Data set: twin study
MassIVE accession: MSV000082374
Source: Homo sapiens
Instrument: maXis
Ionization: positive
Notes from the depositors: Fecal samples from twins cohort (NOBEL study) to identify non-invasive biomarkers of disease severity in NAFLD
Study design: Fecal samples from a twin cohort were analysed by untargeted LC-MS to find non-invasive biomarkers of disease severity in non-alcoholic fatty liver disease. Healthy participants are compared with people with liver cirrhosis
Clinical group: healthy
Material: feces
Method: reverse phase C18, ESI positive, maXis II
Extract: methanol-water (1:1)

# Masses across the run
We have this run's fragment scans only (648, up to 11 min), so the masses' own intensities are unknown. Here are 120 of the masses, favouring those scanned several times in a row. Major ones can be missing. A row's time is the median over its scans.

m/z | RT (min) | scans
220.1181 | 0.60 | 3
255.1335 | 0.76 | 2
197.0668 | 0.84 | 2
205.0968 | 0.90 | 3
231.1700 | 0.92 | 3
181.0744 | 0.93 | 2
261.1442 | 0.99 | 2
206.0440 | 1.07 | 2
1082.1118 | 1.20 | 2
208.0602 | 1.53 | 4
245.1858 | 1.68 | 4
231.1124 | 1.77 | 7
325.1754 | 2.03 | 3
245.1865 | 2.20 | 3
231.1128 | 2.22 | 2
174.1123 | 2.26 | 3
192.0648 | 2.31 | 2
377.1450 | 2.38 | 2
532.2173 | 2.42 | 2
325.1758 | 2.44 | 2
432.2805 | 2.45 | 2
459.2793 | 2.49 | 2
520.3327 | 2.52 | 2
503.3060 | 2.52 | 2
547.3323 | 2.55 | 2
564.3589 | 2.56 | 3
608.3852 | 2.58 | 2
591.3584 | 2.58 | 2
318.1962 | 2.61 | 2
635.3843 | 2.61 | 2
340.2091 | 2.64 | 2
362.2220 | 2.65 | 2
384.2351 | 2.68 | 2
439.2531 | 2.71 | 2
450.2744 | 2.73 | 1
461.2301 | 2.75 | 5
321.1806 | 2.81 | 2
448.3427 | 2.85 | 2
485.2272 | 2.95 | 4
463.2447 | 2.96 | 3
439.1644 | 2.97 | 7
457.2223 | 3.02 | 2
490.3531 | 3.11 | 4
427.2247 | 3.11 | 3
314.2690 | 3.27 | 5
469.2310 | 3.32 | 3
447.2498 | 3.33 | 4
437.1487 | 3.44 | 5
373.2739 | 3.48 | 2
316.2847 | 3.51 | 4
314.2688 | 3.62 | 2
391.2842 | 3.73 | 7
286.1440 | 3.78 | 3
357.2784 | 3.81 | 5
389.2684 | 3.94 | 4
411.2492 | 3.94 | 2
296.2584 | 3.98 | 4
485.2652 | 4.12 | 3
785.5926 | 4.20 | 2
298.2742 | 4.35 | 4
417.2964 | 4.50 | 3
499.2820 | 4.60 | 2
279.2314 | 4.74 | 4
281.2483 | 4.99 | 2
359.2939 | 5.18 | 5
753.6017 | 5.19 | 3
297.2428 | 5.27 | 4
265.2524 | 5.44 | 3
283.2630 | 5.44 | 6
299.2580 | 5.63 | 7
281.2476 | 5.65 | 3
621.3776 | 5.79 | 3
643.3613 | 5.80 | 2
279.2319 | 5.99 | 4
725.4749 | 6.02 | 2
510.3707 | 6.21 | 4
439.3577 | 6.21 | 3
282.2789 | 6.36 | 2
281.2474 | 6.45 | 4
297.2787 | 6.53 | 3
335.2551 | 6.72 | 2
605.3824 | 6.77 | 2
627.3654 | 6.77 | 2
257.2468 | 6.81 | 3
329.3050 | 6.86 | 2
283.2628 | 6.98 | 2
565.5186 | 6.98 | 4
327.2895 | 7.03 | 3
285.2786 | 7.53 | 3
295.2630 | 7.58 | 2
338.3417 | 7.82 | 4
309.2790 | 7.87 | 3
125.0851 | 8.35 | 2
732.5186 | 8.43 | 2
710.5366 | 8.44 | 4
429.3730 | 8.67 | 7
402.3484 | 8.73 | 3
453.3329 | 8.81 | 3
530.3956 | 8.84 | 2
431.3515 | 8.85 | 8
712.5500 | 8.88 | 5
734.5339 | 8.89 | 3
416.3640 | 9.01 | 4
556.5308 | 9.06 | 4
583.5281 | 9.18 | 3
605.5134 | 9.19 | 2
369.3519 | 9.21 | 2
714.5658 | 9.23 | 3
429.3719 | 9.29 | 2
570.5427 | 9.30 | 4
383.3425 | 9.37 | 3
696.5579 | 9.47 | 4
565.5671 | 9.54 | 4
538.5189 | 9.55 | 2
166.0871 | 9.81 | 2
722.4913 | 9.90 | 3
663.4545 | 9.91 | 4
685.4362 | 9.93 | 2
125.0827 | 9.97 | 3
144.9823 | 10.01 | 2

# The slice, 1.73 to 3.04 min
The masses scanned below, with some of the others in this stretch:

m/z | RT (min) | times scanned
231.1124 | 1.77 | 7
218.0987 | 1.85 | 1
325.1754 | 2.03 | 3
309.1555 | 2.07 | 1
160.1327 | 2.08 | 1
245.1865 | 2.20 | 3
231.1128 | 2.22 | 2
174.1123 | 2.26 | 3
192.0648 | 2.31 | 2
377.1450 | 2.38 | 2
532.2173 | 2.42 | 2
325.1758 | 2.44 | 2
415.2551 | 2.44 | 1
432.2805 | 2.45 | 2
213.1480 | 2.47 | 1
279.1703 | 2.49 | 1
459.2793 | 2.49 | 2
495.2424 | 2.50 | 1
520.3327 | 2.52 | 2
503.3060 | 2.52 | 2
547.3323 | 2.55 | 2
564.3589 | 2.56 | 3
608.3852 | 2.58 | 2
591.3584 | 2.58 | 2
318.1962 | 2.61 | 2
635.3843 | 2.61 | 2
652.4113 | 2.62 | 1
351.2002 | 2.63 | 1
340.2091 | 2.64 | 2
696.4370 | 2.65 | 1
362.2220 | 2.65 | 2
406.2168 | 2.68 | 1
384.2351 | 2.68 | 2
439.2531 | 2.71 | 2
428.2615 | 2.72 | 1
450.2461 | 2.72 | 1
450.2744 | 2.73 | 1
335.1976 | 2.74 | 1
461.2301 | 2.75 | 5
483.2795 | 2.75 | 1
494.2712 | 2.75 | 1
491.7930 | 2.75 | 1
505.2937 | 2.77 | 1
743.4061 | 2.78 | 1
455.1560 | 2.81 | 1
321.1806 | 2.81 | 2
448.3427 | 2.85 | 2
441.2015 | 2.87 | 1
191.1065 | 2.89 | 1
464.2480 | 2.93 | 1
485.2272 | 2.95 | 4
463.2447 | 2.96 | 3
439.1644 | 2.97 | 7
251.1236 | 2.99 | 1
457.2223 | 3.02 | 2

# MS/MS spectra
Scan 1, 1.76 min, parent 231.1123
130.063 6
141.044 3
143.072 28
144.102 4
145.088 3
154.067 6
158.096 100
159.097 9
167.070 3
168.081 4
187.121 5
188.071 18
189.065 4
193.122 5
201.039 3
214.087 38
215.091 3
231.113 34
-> [M+H]+ of C13H14N2O2, probably Tetrahydroharman-3-carboxylic acid, CC1NC(C(=O)O)Cc2c1[nH]c1ccccc21. Estimated probability 0.71. Class: Harmala alkaloids.
Chance of each structure for C13H14N2O2 [M+H]+: Tetrahydroharman-3-carboxylic acid, CC1NC(C(=O)O)Cc2c1[nH]c1ccccc21 0.71; something else 0.29
Peak formulas, by exact mass: m/z 231.113 C13H15N2O2+ precursor; m/z 214.087 C13H12NO2+ (loss of NH3); m/z 188.071 C11H10NO2+ (loss of C2H5N); m/z 168.081 C12H10N+ (loss of CH5NO2); m/z 158.096 C11H12N+ (loss of C2H3NO2)

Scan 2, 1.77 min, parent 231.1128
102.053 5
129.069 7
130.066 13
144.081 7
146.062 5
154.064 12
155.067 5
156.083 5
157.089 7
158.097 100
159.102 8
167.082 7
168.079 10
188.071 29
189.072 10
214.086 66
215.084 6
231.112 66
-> [M+H]+ of C13H14N2O2, probably Tetrahydroharman-3-carboxylic acid, CC1NC(C(=O)O)Cc2c1[nH]c1ccccc21. Estimated probability 0.77. Class: Harmala alkaloids. A better scan would help confirm this.
Chance of each structure for C13H14N2O2 [M+H]+: Tetrahydroharman-3-carboxylic acid, CC1NC(C(=O)O)Cc2c1[nH]c1ccccc21 0.77; something else 0.23
Peak formulas, by exact mass: m/z 231.112 C13H15N2O2+ precursor; m/z 214.086 C13H12NO2+ (loss of NH3); m/z 188.071 C11H10NO2+ (loss of C2H5N); m/z 167.082 C8H11N2O2+ (loss of C5H4); m/z 158.097 C11H12N+ (loss of C2H3NO2); m/z 154.064 C11H8N+ (loss of C2H7NO2); m/z 144.081 C10H10N+ (loss of C3H5NO2); m/z 129.069 C10H9+ (loss of C3H6N2O2)

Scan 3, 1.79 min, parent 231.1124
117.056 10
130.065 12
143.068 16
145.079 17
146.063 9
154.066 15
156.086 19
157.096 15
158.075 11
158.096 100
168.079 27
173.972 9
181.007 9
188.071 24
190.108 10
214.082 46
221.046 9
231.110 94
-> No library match. No confident formula. Low-mass fragments fit 158.096 C11H12N+, 130.065 C9H8N+.

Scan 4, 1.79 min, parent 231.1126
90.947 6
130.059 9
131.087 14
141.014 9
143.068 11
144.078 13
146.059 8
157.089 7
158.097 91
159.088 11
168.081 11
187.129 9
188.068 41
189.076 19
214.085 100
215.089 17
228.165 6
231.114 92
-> [M+H]+ of C13H14N2O2, probably Tetrahydroharman-3-carboxylic acid, CC1NC(C(=O)O)Cc2c1[nH]c1ccccc21. A better scan would help confirm this. Estimated probability 0.77.
Chance of each structure for C13H14N2O2 [M+H]+: Tetrahydroharman-3-carboxylic acid, CC1NC(C(=O)O)Cc2c1[nH]c1ccccc21 0.77; something else 0.23
Peak formulas, by exact mass: m/z 231.114 C13H15N2O2+ precursor; m/z 214.085 C13H12NO2+ (loss of NH3); m/z 168.081 C12H10N+ (loss of CH5NO2); m/z 158.097 C11H12N+ (loss of C2H3NO2); m/z 146.059 C9H8NO+ (loss of C4H7NO)

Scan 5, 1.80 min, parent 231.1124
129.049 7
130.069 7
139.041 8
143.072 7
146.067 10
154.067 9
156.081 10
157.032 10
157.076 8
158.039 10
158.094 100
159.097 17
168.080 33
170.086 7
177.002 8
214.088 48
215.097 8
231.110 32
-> The ion is C13H15N2O2+. A better scan would help confirm this. Some main peaks are unassigned, so the spectrum may be mixed.

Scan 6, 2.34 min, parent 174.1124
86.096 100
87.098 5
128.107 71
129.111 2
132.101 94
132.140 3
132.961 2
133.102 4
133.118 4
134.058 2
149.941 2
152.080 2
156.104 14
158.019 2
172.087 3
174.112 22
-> Likely formula C8H15NO3 ([M+H]+, ion C8H16NO3+). Estimated probability 0.92. Class: Carboxylic acids and derivatives. A better scan would help confirm this.
Chance of each structure for C8H15NO3 [M+H]+: N-acetyl-l-leucine, CC(=O)NC(CC(C)C)C(=O)O 0.19; N-Acetyl-allo-isoleucine, CCC(C)C(NC(C)=O)C(=O)O 0.04; something else 0.77
Peak formulas, by exact mass: m/z 174.112 C8H16NO3+ precursor; m/z 132.101 C6H14NO2+ (loss of C2H2O); m/z 128.107 C7H14NO+ (loss of CH2O2); m/z 86.096 C5H12N+ (loss of C3H4O3)

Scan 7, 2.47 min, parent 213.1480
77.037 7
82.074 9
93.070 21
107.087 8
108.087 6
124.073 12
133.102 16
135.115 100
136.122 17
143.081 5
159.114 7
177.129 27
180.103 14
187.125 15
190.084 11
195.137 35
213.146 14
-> The ion is C12H21O3+. A better scan would help confirm this. Some main peaks are unassigned, so the spectrum may be mixed.

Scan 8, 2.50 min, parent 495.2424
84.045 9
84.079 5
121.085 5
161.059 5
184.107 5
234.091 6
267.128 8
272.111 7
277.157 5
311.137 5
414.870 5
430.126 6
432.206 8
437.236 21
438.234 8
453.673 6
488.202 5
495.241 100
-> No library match. No confident formula. Low-mass fragments fit 121.085 C5H13O3+.

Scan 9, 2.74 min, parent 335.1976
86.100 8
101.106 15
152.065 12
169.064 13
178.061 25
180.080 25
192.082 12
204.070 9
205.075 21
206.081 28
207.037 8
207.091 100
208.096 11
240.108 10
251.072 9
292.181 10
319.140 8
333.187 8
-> Likely formula C19H22N6 ([M+H]+, ion C19H23N6+). Estimated probability 0.76.
Chance of each structure for C19H22N6 [M+H]+: CCCCC(N)=NCc1ccc(-c2ccccc2-c2nn[nH]n2)cc1 0.16; CN1CCN(Cc2ccc(-c3ccccc3-c3nn[nH]n3)cc2)CC1 0.14; something else 0.70
Peak formulas, by exact mass: m/z 207.091 C14H11N2+ (loss of C5H12N4); m/z 205.075 C14H9N2+ (loss of C5H14N4); m/z 180.080 C13H10N+ (loss of C6H13N5); m/z 169.064 C10H7N3+•

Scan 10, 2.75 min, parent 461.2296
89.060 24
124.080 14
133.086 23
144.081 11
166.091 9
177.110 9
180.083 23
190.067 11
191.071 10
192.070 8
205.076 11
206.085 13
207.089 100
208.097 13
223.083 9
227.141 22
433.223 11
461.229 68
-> Likely formula C25H28N6O3 ([M+H]+, ion C25H29N6O3+). Estimated probability 0.90. Class: Benzene and substituted derivatives. A better scan would help confirm this.
Chance of each structure for C25H28N6O3 [M+H]+: CC(O)CCC1=NC2(CCC(O)C2)C(=O)N1Cc1ccc(-c2ccccc2-c2nn[nH]n2)cc1 0.18; something else 0.82
Peak formulas, by exact mass: m/z 461.229 C25H29N6O3+ precursor; m/z 227.141 C14H17N3+•; m/z 208.097 C11H14NO3+; m/z 207.089 C11H13NO3+•; m/z 205.076 C14H9N2+; m/z 144.081 C10H10N+

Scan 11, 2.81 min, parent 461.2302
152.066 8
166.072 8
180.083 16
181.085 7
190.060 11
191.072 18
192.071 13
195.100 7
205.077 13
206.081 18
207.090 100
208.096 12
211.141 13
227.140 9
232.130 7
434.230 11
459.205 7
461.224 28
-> Tentative composition C25H29N6O3+. Estimated probability 0.56.
Chance of each structure for C25H28N6O3 [M+H]+: CCCc1nc(C(C)(C)O)c(C(=O)OC)n1Cc1ccc(-c2ccccc2-c2nn[nH]n2)cc1 0.19; something else 0.81
Peak formulas, by exact mass: m/z 461.224 C25H29N6O3+ precursor; m/z 227.140 C11H19N2O3+; m/z 207.090 C14H11N2+; m/z 206.081 C11H12NO3+; m/z 191.072 C14H9N+•; m/z 190.060 C9H8N3O2+; m/z 166.072 C6H8N5O+

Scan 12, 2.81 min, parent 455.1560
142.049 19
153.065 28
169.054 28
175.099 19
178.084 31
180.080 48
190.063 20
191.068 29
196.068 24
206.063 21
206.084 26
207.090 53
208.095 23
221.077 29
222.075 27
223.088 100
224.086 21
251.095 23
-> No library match. No confident formula. Low-mass fragments fit 142.049 C6H8NO3+.

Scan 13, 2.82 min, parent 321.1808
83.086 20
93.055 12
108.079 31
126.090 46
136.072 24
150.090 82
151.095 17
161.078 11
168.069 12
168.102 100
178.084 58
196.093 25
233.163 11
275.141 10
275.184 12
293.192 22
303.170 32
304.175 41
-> Tentative composition C17H25N2O4+. A better scan would help confirm this.

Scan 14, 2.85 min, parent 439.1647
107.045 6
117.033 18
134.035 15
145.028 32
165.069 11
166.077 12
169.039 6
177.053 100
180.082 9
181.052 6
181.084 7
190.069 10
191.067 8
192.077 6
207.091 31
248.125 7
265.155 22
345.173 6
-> Likely formula C22H23ClN6O2 ([M+H]+, ion C22H24ClN6O2+). A better scan would help confirm this. Estimated probability 0.81.
Chance of each structure for C22H23ClN6O2 [M+H]+: CCCCc1nc(Cl)c(C(O)O)n1Cc1ccc(-c2ccccc2-c2nn[nH]n2)cc1 0.19; CCCC(O)c1nc(Cl)c(CO)n1Cc1ccc(-c2ccccc2-c2nn[nH]n2)cc1 0.18; CC(O)CCc1nc(Cl)c(CO)n1Cc1ccc(-c2ccccc2-c2nn[nH]n2)cc1 0.06; something else 0.57
Peak formulas, by exact mass: m/z 207.091 C14H11N2+; m/z 192.077 C9H10N3O2+; m/z 191.067 C7H7N6O+; m/z 181.084 C5H14ClN4O+; m/z 181.052 C9H10ClN2+; m/z 177.053 C5H10ClN4O+; m/z 166.077 C13H10+•; m/z 165.069 C13H9+; m/z 134.035 C6H4N3O+; m/z 117.033 C8H5O+

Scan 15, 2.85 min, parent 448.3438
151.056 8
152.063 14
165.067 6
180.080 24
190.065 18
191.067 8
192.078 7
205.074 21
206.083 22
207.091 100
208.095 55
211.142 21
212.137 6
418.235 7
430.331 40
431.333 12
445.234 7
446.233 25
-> Tentative composition C27H46NO4+. A better scan would help confirm this.

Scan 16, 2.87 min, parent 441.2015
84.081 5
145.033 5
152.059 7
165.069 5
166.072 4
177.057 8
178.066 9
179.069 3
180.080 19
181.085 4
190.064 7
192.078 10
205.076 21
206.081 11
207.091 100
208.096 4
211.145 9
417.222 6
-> [M+H]+ of C24H28N2O6, probably Diferuloyl putrescine, COc1cc(C=CC(=O)NCCCCNC(=O)C=Cc2ccc(O)c(OC)c2)ccc1O. Estimated probability 0.71. Class: Cinnamic acids and derivatives. A better scan would help confirm this.
Chance of each structure for C24H28N2O6 [M+H]+: Diferuloyl putrescine, COc1cc(C=CC(=O)NCCCCNC(=O)C=Cc2ccc(O)c(OC)c2)ccc1O 0.71; something else 0.29
Peak formulas, by exact mass: m/z 207.091 C14H11N2+; m/z 206.081 C11H12NO3+ (*CNC(=O)C=Cc1ccc(O)c(OC)c1); m/z 205.076 C14H9N2+; m/z 190.064 C14H8N+; m/z 180.080 C13H10N+; m/z 165.069 C13H9+; m/z 84.081 C5H10N+

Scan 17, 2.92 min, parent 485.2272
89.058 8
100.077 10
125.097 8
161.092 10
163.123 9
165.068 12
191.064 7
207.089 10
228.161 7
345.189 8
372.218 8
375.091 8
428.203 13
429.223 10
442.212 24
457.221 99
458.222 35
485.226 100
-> The ion is C25H30N6NaO3+. This ion alone may not settle the call.

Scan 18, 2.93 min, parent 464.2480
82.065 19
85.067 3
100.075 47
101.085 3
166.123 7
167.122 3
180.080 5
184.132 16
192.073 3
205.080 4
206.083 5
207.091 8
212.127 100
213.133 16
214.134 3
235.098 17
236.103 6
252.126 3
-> Tentative composition C25H31N6O3+. The selected precursor is its M+1 isotope peak. Estimated probability 0.84.

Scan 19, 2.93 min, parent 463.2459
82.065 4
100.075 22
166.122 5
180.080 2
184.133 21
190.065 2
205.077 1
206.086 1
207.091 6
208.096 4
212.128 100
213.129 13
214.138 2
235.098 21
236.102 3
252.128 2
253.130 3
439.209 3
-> Tentative composition C25H31N6O3+. Estimated probability 0.51.
Peak formulas, by exact mass: m/z 235.098 C14H11N4+; m/z 212.128 C11H18NO3+; m/z 207.091 C14H11N2+; m/z 184.133 C10H18NO2+; m/z 166.122 C10H16NO+; m/z 100.075 C5H10NO+

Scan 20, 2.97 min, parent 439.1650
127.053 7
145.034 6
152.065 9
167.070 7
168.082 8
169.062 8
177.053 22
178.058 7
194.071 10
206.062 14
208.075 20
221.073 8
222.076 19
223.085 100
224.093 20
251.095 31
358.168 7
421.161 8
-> Likely formula C22H23ClN6O2 ([M+H]+, ion C22H24ClN6O2+). Estimated probability 0.76.
Chance of each structure for C22H23ClN6O2 [M+H]+: CCCCc1nc(Cl)c(CO)n1Cc1ccc(-c2ccccc2-c2nn[nH]n2)cc1O (in silico) 0.20; something else 0.80
Peak formulas, by exact mass: m/z 251.095 C13H16ClN2O+ (loss of C9H8N4O); m/z 224.093 C12H10N5+; m/z 223.085 C12H9N5+•; m/z 222.076 C12H8N5+; m/z 208.075 C14H10NO+; m/z 194.071 C12H8N3+; m/z 177.053 C5H10ClN4O+

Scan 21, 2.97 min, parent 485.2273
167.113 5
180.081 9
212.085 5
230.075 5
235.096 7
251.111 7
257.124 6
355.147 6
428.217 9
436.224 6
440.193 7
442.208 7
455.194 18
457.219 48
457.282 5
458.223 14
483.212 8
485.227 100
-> The ion is C25H30N6NaO3+. This ion alone may not settle the call.

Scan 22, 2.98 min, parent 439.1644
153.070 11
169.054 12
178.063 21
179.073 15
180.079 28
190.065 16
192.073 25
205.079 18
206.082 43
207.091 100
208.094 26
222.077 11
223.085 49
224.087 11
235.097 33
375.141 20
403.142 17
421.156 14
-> Likely formula C22H23ClN6O2 ([M+H]+, ion C22H24ClN6O2+). Estimated probability 0.90.
Chance of each structure for C22H23ClN6O2 [M+H]+: CCCCc1nc(Cl)c(C(O)O)n1Cc1ccc(-c2ccccc2-c2nn[nH]n2)cc1 0.23; CCCC(O)c1nc(Cl)c(CO)n1Cc1ccc(-c2ccccc2-c2nn[nH]n2)cc1 0.22; CC(O)CCc1nc(Cl)c(CO)n1Cc1ccc(-c2ccccc2-c2nn[nH]n2)cc1 0.07; something else 0.48
Peak formulas, by exact mass: m/z 403.142 C22H20ClN6+ (loss of 2 H2O); m/z 235.097 C14H11N4+; m/z 223.085 C12H9N5+•; m/z 222.077 C12H8N5+; m/z 207.091 C14H11N2+; m/z 190.065 C14H8N+; m/z 180.079 C7H15ClNO2+; m/z 179.073 C13H9N+•; m/z 178.063 C7H13ClNO2+; m/z 153.070 C12H9+

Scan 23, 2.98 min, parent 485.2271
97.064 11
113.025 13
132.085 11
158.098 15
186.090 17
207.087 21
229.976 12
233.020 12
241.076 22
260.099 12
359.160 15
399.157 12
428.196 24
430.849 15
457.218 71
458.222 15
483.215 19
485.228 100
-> The ion is C25H30N6NaO3+. This ion alone may not settle the call.

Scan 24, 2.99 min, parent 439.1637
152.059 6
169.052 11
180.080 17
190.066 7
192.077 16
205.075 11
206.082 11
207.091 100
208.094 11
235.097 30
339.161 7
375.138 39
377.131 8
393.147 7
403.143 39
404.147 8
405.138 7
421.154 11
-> Likely formula C22H23ClN6O2 ([M+H]+, ion C22H24ClN6O2+). Estimated probability 0.96. Class: Azoles.
Chance of each structure for C22H23ClN6O2 [M+H]+: CC(O)CCc1nc(Cl)c(CO)n1Cc1ccc(-c2ccccc2-c2nn[nH]n2)cc1 0.19; CCCC(O)c1nc(Cl)c(CO)n1Cc1ccc(-c2ccccc2-c2nn[nH]n2)cc1 0.15; something else 0.66
Peak formulas, by exact mass: m/z 421.154 C22H22ClN6O+ (loss of H2O); m/z 403.143 C22H20ClN6+ (loss of 2 H2O); m/z 235.097 C14H11N4+; m/z 207.091 C14H11N2+; m/z 205.075 C14H9N2+; m/z 192.077 C9H10N3O2+; m/z 180.080 C13H10N+; m/z 169.052 C8H10ClN2+; m/z 152.059 C4H11ClN3O+

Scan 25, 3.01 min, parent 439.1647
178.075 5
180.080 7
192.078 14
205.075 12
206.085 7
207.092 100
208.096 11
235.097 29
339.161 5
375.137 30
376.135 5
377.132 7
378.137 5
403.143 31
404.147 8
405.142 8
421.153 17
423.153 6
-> Likely formula C22H23ClN6O2 ([M+H]+, ion C22H24ClN6O2+). Estimated probability 0.95. Class: Azoles.
Chance of each structure for C22H23ClN6O2 [M+H]+: CC(O)CCc1nc(Cl)c(CO)n1Cc1ccc(-c2ccccc2-c2nn[nH]n2)cc1 0.19; CCCC(O)c1nc(Cl)c(CO)n1Cc1ccc(-c2ccccc2-c2nn[nH]n2)cc1 0.15; something else 0.66
Peak formulas, by exact mass: m/z 421.153 C22H22ClN6O+ (loss of H2O); m/z 403.143 C22H20ClN6+ (loss of 2 H2O); m/z 235.097 C14H11N4+; m/z 207.092 C14H11N2+; m/z 205.075 C14H9N2+; m/z 192.078 C8H15ClNO2+; m/z 180.080 C13H10N+

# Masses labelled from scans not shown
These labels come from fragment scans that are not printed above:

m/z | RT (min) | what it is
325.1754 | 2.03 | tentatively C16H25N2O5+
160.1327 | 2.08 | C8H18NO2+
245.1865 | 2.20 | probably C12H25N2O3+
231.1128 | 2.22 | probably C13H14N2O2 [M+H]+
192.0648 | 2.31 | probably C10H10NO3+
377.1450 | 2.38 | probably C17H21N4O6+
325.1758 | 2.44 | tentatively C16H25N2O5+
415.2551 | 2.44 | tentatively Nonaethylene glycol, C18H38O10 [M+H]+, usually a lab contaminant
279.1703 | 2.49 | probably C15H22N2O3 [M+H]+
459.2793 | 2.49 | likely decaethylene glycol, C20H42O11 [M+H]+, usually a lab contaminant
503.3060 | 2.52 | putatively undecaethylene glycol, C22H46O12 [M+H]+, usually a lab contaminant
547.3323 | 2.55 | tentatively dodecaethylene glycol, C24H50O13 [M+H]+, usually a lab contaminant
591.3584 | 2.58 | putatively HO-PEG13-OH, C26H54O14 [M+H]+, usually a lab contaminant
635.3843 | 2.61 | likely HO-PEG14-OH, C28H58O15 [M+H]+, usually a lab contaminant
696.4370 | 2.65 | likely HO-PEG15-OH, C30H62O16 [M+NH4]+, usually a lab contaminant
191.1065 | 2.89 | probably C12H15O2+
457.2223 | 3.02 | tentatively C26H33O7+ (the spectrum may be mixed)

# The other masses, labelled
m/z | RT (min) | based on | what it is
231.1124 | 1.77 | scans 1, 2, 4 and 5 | likely Tetrahydroharman-3-carboxylic acid, C13H14N2O2 [M+H]+
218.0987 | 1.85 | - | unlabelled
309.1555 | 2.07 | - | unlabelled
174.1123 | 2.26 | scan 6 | probably C8H15NO3 [M+H]+
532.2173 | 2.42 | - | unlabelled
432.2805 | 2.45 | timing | probably [M+NH4]+ of the molecule that gives 415.2551 (tentatively Nonaethylene glycol), usually a lab contaminant
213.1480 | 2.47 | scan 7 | probably C12H21O3+ (the spectrum may be mixed)
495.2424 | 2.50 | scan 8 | unlabelled
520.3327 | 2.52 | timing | probably [M+NH4]+ of the molecule that gives 503.3060 (putatively undecaethylene glycol), usually a lab contaminant
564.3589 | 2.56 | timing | probably [M+NH4]+ of the molecule that gives 547.3323 (tentatively dodecaethylene glycol), usually a lab contaminant
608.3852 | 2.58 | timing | probably [M+NH4]+ of the molecule that gives 591.3584 (putatively HO-PEG13-OH), usually a lab contaminant
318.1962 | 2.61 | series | probably an ethoxylated polymer, in a series with steps of C2H4O
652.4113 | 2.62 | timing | probably [M+NH4]+ of the molecule that gives 635.3843 (likely HO-PEG14-OH), usually a lab contaminant
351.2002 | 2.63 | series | probably an ethoxylated polymer, in a series with steps of C2H4O
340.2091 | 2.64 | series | probably an ethoxylated polymer, in a series with steps of C2H4O
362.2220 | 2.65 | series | probably an ethoxylated polymer, in a series with steps of C2H4O
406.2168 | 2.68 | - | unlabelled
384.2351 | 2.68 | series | probably an ethoxylated polymer, in a series with steps of C2H4O
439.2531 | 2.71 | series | probably an ethoxylated polymer, in a series with steps of C2H4O
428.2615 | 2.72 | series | probably an ethoxylated polymer, in a series with steps of C2H4O
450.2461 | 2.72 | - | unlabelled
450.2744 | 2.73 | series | probably an ethoxylated polymer, in a series with steps of C2H4O
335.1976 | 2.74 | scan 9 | probably C19H22N6 [M+H]+
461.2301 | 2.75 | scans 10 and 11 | probably C25H28N6O3 [M+H]+
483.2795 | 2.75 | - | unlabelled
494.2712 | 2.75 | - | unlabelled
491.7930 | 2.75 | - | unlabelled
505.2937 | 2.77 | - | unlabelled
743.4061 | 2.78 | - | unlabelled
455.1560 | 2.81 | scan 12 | unlabelled
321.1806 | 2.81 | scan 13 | tentatively C17H25N2O4+
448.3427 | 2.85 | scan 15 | tentatively C27H46NO4+
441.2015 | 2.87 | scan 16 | likely Diferuloyl putrescine, C24H28N2O6 [M+H]+
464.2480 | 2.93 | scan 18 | perhaps an isotope peak of C25H31N6O3+
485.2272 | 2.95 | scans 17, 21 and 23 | probably C25H30N6NaO3+
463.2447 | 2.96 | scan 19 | tentatively C25H31N6O3+
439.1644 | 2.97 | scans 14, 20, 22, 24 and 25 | probably C22H23ClN6O2 [M+H]+
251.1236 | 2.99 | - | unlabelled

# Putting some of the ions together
- At 2.44 min, 2 masses probably come from one molecule, tentatively Nonaethylene glycol (C18H38O10), usually a lab contaminant: 415.2551 [M+H]+ and 432.2805 [M+NH4]+.
- At 2.52 min, 2 masses probably come from one molecule, putatively undecaethylene glycol (C22H46O12), usually a lab contaminant: 503.3060 [M+H]+ and 520.3327 [M+NH4]+.
- At 2.55 min, 2 masses probably come from one molecule, tentatively dodecaethylene glycol (C24H50O13), usually a lab contaminant: 547.3323 [M+H]+ and 564.3589 [M+NH4]+.
- At 2.58 min, 2 masses probably come from one molecule, putatively HO-PEG13-OH (C26H54O14), usually a lab contaminant: 591.3584 [M+H]+ and 608.3852 [M+NH4]+.
- At 2.61 min, 2 masses probably come from one molecule, likely HO-PEG14-OH (C28H58O15), usually a lab contaminant: 635.3843 [M+H]+ and 652.4113 [M+NH4]+.